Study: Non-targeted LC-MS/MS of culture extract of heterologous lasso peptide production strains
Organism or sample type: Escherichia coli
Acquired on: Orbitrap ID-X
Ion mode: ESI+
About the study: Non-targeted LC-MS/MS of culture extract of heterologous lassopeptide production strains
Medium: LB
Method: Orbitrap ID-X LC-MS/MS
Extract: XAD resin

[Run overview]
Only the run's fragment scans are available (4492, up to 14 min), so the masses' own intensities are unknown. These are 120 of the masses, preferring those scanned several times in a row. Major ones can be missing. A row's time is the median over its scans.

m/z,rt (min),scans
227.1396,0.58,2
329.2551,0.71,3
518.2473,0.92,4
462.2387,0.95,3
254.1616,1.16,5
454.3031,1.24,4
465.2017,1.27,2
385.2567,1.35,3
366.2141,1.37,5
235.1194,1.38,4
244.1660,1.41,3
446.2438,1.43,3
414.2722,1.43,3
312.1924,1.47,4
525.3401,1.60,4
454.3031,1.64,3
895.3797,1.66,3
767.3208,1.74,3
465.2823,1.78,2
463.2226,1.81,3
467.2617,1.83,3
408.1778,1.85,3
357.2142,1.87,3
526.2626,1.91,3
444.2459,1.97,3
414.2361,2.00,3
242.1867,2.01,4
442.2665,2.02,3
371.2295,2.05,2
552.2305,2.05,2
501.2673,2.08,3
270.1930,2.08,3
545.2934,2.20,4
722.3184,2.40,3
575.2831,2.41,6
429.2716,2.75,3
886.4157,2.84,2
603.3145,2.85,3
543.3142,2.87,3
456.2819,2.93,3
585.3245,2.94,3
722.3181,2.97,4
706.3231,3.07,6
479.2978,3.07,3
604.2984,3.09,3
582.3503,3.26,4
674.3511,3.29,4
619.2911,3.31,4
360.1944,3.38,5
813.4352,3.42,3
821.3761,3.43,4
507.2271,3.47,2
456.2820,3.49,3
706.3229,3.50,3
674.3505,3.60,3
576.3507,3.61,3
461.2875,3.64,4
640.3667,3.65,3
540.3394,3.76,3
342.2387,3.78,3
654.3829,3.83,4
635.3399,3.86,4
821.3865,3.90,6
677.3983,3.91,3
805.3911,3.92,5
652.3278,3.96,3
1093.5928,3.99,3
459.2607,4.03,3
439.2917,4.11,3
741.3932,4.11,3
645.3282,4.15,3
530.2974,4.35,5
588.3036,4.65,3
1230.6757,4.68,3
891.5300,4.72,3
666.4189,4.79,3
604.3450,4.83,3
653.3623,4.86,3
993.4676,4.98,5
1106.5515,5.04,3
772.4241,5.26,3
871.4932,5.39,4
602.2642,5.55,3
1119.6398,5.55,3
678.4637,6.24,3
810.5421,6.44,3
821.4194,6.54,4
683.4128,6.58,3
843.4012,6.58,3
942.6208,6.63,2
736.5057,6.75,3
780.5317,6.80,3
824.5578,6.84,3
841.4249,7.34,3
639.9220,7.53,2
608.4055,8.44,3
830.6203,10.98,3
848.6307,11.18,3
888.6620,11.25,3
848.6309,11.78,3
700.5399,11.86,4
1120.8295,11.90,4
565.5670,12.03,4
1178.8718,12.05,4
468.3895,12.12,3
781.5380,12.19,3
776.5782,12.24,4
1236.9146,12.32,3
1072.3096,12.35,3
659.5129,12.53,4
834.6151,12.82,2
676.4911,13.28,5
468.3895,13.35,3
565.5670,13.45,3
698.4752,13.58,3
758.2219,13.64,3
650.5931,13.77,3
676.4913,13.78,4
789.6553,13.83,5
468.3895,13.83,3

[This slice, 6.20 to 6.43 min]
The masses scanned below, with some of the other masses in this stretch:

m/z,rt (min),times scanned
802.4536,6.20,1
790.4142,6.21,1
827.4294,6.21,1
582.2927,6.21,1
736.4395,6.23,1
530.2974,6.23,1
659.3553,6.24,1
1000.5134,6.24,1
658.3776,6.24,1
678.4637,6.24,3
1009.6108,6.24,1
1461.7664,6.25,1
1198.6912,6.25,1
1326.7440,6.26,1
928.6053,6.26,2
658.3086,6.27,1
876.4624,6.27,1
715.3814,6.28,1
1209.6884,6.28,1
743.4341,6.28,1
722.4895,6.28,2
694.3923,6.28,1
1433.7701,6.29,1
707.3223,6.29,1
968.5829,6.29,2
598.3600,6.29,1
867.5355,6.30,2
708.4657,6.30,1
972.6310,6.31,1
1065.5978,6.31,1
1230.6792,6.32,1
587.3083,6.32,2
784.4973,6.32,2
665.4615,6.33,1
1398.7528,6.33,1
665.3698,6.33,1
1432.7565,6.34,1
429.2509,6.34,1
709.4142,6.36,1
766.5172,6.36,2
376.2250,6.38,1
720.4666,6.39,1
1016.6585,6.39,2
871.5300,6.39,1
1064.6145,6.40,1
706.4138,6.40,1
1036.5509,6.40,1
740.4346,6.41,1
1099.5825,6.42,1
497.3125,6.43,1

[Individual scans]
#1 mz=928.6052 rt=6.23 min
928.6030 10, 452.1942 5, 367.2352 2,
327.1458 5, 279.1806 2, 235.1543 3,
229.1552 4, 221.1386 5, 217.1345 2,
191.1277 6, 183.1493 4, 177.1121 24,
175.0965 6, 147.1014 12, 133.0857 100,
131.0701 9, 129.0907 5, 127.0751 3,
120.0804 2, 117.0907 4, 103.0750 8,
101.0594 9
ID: Small ions: 147.1014 C7H15O3+, 133.0857 C6H13O3+, 131.0701 C6H11O3+, 129.0907 C7H13O2+, 101.0594 C5H9O2+. Possible markers: 133.0857 (polyethylene glycol unit). Formula: undetermined. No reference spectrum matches.

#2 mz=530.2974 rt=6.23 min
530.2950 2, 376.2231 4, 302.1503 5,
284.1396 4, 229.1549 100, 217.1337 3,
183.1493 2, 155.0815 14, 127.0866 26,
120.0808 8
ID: C27H40N5O6+; most likely C27H39N5O6 as [M+H]+. No structure assigned. Class: Polypeptides.
Ranked candidates for C27H39N5O6 [M+H]+:
- CCC(C)C(NC(=O)C1CCCN1C(=O)C(Cc1ccccc1)NC(=O)C1CCCN1C(=O)CN)C(=O)O (0.49)
- CC(C)CC(NC(=O)C1CCCN1C(=O)C(Cc1ccccc1)NC(=O)C1CCCN1C(=O)CN)C(=O)O (0.21)
- something else (0.30)
Fragment ions:
- 120.0808 = C8H10N+
- 127.0866 = C6H11N2O+
- 155.0815 = C7H11N2O2+
- 229.1549 = C11H21N2O3+
- 302.1503 = C16H20N3O3+
- 376.2231 = C20H30N3O4+
- 530.2950 = C27H40N5O6+ precursor

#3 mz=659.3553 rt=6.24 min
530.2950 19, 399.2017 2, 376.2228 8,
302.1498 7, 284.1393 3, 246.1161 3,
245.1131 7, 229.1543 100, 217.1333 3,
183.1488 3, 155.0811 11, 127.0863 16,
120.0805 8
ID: Small ions: 127.0863 C6H11N2O+, 120.0805 C8H10N+. Formula: undetermined. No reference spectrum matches.

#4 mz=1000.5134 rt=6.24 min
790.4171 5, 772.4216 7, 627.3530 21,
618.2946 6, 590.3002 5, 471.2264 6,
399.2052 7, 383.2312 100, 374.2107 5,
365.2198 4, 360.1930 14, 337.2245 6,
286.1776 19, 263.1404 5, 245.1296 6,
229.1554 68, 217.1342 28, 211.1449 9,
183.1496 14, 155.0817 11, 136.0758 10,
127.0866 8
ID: Small ions: 155.0817 C7H11N2O2+, 136.0758 C8H10NO+, 127.0866 C6H11N2O+. Formula: undetermined. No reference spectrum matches.

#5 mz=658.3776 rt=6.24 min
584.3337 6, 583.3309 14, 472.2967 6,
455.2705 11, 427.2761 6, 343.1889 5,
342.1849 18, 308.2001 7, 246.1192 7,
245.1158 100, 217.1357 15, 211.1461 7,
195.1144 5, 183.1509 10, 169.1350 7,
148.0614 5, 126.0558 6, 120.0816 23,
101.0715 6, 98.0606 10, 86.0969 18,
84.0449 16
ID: Small ions: 101.0715 C4H9N2O+, 98.0606 C5H8NO+, 86.0969 C5H12N+, 84.0449 C4H6NO+. Possible markers: 86.0969 (leucine or isoleucine immonium), 84.0449 (glutamate or glutamine fragment). Formula: undetermined. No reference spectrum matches.

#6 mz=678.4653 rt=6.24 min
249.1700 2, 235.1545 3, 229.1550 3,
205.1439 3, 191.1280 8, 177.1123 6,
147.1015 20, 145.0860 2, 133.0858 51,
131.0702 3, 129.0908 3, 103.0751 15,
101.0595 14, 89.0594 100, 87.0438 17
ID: C31H68NO14+; most likely C31H64O14 as [M+NH4]+. No structure assigned. Class: Organooxygen compounds.
Fragment ions:
- 87.0438 = C4H7O2+
- 89.0594 = C4H9O2+
- 101.0595 = C5H9O2+
- 103.0751 = C5H11O2+
- 133.0858 = C6H13O3+
- 147.1015 = C7H15O3+
- 177.1123 = C8H17O4+
- 191.1280 = C9H19O4+

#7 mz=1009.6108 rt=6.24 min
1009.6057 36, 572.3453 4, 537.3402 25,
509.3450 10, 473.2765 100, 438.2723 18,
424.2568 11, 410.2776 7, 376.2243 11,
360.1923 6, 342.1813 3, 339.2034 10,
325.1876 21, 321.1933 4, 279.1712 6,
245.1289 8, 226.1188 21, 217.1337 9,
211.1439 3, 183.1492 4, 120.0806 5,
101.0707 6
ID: Best ion formula, uncertain: C51H81N10O11+. This ion alone may not settle the call.
Fragment ions:
- 101.0707 = C4H9N2O+
- 120.0806 = C8H10N+
- 217.1337 = C13H17N2O+
- 226.1188 = C10H16N3O3+
- 245.1289 = C14H17N2O2+
- 279.1712 = C15H23N2O3+
- 1009.6057 = C51H81N10O11+ precursor

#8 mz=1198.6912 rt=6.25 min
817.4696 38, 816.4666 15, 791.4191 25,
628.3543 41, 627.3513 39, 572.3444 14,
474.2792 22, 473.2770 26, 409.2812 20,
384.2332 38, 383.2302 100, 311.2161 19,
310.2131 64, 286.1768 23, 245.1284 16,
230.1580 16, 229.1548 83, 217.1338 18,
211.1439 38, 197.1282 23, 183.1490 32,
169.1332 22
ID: Formula: undetermined. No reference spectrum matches.

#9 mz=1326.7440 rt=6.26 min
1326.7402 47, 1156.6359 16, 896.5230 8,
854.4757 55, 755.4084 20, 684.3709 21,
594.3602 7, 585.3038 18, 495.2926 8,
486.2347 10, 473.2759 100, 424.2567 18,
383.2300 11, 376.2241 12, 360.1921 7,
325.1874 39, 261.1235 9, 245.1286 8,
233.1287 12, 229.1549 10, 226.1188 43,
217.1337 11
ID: Formula: undetermined. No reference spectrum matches.

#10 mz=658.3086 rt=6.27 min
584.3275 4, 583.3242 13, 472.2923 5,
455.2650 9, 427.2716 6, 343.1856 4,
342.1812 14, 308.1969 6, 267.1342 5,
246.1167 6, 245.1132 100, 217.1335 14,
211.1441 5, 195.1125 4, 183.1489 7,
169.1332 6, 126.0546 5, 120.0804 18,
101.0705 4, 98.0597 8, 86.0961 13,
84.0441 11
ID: Small ions: 120.0804 C8H10N+, 86.0961 C5H12N+, 84.0441 C4H6NO+. Possible markers: 120.0804 (phenylalanine immonium). Formula: undetermined. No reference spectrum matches.

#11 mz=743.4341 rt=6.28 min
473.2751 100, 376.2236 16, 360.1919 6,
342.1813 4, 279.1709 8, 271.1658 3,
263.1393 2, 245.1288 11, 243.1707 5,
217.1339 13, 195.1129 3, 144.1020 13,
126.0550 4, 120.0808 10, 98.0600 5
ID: Small ions: 144.1020 C7H14NO2+, 120.0808 C8H10N+. Formula candidates: C37H63N2O13+ 0.16. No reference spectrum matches.

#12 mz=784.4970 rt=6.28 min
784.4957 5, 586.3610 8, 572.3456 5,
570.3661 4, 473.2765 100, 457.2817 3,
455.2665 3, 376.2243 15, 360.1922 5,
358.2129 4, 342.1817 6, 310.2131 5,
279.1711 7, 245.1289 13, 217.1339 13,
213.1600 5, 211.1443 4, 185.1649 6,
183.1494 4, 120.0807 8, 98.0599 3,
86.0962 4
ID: C41H66N7O8+; most likely C41H65N7O8 as [M+H]+. No structure assigned.
Fragment ions:
- 120.0807 = C8H10N+
- 183.1494 = C10H19N2O+
- 185.1649 = C10H21N2O+
- 213.1600 = C11H21N2O2+
- 217.1339 = C13H17N2O+
- 245.1289 = C14H17N2O2+
- 279.1711 = C15H23N2O3+
- 310.2131 = C16H28N3O3+
- 342.1817 = C19H24N3O3+
- 358.2129 = C20H28N3O3+
- 473.2765 = C25H37N4O5+
- 570.3661 = C31H48N5O5+
- 586.3610 = C31H48N5O6+
- 784.4957 = C41H66N7O8+ precursor

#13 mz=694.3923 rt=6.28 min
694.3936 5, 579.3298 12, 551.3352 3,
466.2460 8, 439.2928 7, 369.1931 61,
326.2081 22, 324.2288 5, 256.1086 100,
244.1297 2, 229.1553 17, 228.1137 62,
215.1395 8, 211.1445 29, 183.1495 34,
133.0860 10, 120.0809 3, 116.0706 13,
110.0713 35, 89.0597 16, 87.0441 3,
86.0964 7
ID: Small ions: 133.0860 C6H13O3+, 116.0706 C5H10NO2+, 110.0713 C5H8N3+, 89.0597 C4H9O2+, 86.0964 C5H12N+. Possible markers: 110.0713 (histidine immonium), 89.0597 (polyethylene glycol unit). Formula: undetermined. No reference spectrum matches.

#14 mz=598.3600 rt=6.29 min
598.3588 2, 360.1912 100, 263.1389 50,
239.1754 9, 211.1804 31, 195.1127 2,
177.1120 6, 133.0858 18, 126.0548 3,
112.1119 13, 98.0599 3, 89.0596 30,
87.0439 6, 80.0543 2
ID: Small ions: 133.0858 C6H13O3+, 112.1119 C7H14N+, 89.0596 C4H9O2+, 87.0439 C4H7O2+. Possible markers: 133.0858 (polyethylene glycol unit), 89.0596 (polyethylene glycol unit). Formula: undetermined. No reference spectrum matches.

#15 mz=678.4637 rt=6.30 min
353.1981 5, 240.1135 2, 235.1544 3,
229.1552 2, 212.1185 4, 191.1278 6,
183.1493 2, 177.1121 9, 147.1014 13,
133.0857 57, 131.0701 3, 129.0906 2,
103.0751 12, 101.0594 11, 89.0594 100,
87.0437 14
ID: C31H68NO14+; most likely C31H64O14 as [M+NH4]+. No structure assigned. Class: Organooxygen compounds.
Fragment ions:
- 87.0437 = C4H7O2+
- 89.0594 = C4H9O2+
- 101.0594 = C5H9O2+
- 103.0751 = C5H11O2+
- 133.0857 = C6H13O3+
- 147.1014 = C7H15O3+
- 177.1121 = C8H17O4+
- 191.1278 = C9H19O4+

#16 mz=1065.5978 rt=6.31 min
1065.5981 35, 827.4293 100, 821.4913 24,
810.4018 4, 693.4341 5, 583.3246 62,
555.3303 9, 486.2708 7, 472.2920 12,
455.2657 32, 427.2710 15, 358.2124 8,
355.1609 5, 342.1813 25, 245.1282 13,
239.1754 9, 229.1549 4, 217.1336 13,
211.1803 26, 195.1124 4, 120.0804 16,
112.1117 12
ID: Small ions: 120.0804 C8H10N+, 112.1117 C7H14N+. Possible markers: 120.0804 (phenylalanine immonium). Formula: undetermined. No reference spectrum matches.

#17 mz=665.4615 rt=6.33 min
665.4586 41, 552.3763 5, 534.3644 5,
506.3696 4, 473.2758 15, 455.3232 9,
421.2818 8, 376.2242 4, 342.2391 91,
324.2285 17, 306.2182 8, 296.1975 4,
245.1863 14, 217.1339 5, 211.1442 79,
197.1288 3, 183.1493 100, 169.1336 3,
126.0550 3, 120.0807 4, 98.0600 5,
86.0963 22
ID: C34H61N6O7+; most likely C34H60N6O7 as [M+H]+. No structure assigned. Class: Carboxylic acids and derivatives.
Fragment ions:
- 86.0963 = C5H12N+
- 98.0600 = C5H8NO+
- 120.0807 = C8H10N+
- 183.1493 = C10H19N2O+
- 211.1442 = C11H19N2O2+
- 217.1339 = C13H17N2O+
- 245.1863 = C12H25N2O3+
- 306.2182 = C17H28N3O2+
- 324.2285 = C17H30N3O3+
- 342.2391 = C17H32N3O4+
- 421.2818 = C22H37N4O4+
- 455.3232 = C23H43N4O5+
- 473.2758 = C27H39NO6+•
- 534.3644 = C28H48N5O5+
- 552.3763 = C28H50N5O6+
- 665.4586 = C34H61N6O7+ precursor

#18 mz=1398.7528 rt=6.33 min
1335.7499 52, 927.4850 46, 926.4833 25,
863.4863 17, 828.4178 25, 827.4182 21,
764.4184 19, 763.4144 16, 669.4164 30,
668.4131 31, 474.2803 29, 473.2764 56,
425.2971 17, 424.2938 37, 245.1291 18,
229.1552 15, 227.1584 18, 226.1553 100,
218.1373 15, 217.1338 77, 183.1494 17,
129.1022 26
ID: Best ion formula, uncertain: C66H104N13O20+. This ion alone may not settle the call.
Fragment ions:
- 129.1022 = C6H13N2O+
- 183.1494 = C10H19N2O+
- 217.1338 = C13H17N2O+
- 226.1553 = C11H20N3O2+
- 229.1552 = C11H21N2O3+
- 245.1291 = C14H17N2O2+
- 424.2938 = C22H34N9+

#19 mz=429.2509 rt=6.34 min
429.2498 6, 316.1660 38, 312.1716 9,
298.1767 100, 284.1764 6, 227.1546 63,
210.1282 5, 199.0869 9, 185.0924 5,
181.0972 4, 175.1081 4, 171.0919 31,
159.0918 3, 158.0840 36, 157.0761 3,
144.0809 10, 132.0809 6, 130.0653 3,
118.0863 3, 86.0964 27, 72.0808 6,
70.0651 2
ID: C23H33N4O4+; most likely C23H32N4O4 as [M+H]+. No structure assigned.
Fragment ions:
- 72.0808 = C4H10N+
- 86.0964 = C5H12N+
- 132.0809 = C9H10N+
- 144.0809 = C10H10N+
- 158.0840 = C10H10N2+•
- 171.0919 = C11H11N2+
- 175.1081 = C7H15N2O3+
- 185.0924 = C8H13N2O3+
- 199.0869 = C12H11N2O+
- 210.1282 = C15H16N+
- 227.1546 = C15H19N2+
- 284.1764 = C17H22N3O+
- 298.1767 = C14H24N3O4+
- 312.1716 = C18H22N3O2+
- 316.1660 = C17H22N3O3+
- 429.2498 = C23H33N4O4+ precursor

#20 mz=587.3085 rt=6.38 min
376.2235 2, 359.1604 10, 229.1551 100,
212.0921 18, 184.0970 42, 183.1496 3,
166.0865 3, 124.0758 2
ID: Formula candidates: C30H43N4O8+ 0.17. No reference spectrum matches.

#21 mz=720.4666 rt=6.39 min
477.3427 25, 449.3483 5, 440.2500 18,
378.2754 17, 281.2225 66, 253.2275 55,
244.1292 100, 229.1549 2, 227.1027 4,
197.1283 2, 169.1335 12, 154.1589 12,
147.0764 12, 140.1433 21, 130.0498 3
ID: Small ions: 169.1335 C9H17N2O+, 154.1589 C10H20N+, 147.0764 C5H11N2O3+, 140.1433 C9H18N+. Formula: undetermined. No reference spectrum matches.

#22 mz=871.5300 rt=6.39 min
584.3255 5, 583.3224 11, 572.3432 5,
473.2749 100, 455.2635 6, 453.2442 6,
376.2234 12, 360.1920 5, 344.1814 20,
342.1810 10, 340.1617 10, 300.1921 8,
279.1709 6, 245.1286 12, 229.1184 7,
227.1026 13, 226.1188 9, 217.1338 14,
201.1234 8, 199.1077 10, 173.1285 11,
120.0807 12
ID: Small ions: 173.1285 C8H17N2O2+, 120.0807 C8H10N+. Formula: undetermined. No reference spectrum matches.

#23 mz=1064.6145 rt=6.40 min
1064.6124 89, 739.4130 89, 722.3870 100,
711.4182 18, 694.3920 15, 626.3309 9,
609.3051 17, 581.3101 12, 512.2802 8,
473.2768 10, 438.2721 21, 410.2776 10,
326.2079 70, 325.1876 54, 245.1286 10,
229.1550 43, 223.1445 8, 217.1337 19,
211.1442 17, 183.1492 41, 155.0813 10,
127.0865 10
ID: Small ions: 155.0813 C7H11N2O2+, 127.0865 C6H11N2O+. Formula: undetermined. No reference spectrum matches.

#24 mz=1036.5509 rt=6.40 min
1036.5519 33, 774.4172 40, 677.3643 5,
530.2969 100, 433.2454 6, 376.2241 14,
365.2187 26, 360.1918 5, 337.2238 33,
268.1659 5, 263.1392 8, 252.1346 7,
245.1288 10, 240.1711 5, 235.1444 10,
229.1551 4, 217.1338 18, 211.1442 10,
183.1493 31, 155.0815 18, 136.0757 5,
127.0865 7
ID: Composition C52H87NNaO14S2+; not identified further. This ion alone may not settle the call. Much of the strong signal is not assigned to this ion.

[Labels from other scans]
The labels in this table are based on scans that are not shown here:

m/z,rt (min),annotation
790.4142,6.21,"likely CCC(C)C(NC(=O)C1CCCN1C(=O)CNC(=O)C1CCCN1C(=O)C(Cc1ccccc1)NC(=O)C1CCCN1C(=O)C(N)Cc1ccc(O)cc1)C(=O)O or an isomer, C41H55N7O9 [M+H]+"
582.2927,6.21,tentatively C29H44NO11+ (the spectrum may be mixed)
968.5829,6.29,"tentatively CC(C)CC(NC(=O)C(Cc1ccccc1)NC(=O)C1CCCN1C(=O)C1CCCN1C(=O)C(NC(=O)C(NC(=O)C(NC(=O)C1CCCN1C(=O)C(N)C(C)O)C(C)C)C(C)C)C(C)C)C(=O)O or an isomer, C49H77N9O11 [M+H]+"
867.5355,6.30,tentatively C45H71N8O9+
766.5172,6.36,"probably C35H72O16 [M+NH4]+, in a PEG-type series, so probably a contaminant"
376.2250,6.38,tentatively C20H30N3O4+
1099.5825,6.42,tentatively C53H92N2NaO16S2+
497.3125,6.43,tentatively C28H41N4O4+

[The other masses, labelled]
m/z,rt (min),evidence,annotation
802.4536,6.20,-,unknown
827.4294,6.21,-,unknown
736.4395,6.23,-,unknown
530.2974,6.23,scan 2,probably C27H39N5O6 [M+H]+
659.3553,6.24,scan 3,unknown
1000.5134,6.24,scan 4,unknown
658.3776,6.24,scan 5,unknown
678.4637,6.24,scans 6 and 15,"probably C31H64O14 [M+NH4]+, in a PEG-type series, so probably a contaminant"
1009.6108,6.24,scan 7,tentatively C51H81N10O11+
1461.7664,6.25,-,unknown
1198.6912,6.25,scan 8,unknown
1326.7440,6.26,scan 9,unknown
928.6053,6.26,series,"likely an ethoxylated polymer, in a series 44.026 Da apart in neutral mass"
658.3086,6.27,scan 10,unknown
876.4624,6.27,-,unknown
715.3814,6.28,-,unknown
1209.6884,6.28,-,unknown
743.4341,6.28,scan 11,unknown
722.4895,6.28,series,"likely an ethoxylated polymer, in a series 44.026 Da apart in neutral mass"
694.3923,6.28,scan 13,unknown
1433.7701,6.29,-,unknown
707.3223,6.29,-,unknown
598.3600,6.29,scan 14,unknown
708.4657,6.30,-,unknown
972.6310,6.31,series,"likely an ethoxylated polymer, in a series 44.026 Da apart in neutral mass"
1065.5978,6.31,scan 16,unknown
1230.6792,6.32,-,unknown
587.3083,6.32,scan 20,unknown
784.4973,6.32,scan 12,probably C41H65N7O8 [M+H]+
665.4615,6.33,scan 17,probably C34H60N6O7 [M+H]+
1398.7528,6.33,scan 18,tentatively C66H104N13O20+
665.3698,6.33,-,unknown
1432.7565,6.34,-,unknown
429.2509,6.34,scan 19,probably C23H32N4O4 [M+H]+
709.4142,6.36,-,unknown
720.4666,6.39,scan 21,unknown
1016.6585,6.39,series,"likely an ethoxylated polymer, in a series 44.026 Da apart in neutral mass"
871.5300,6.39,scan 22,unknown
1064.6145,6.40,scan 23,unknown
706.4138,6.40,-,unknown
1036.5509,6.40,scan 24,probably C52H87NNaO14S2+ (the spectrum may be mixed)
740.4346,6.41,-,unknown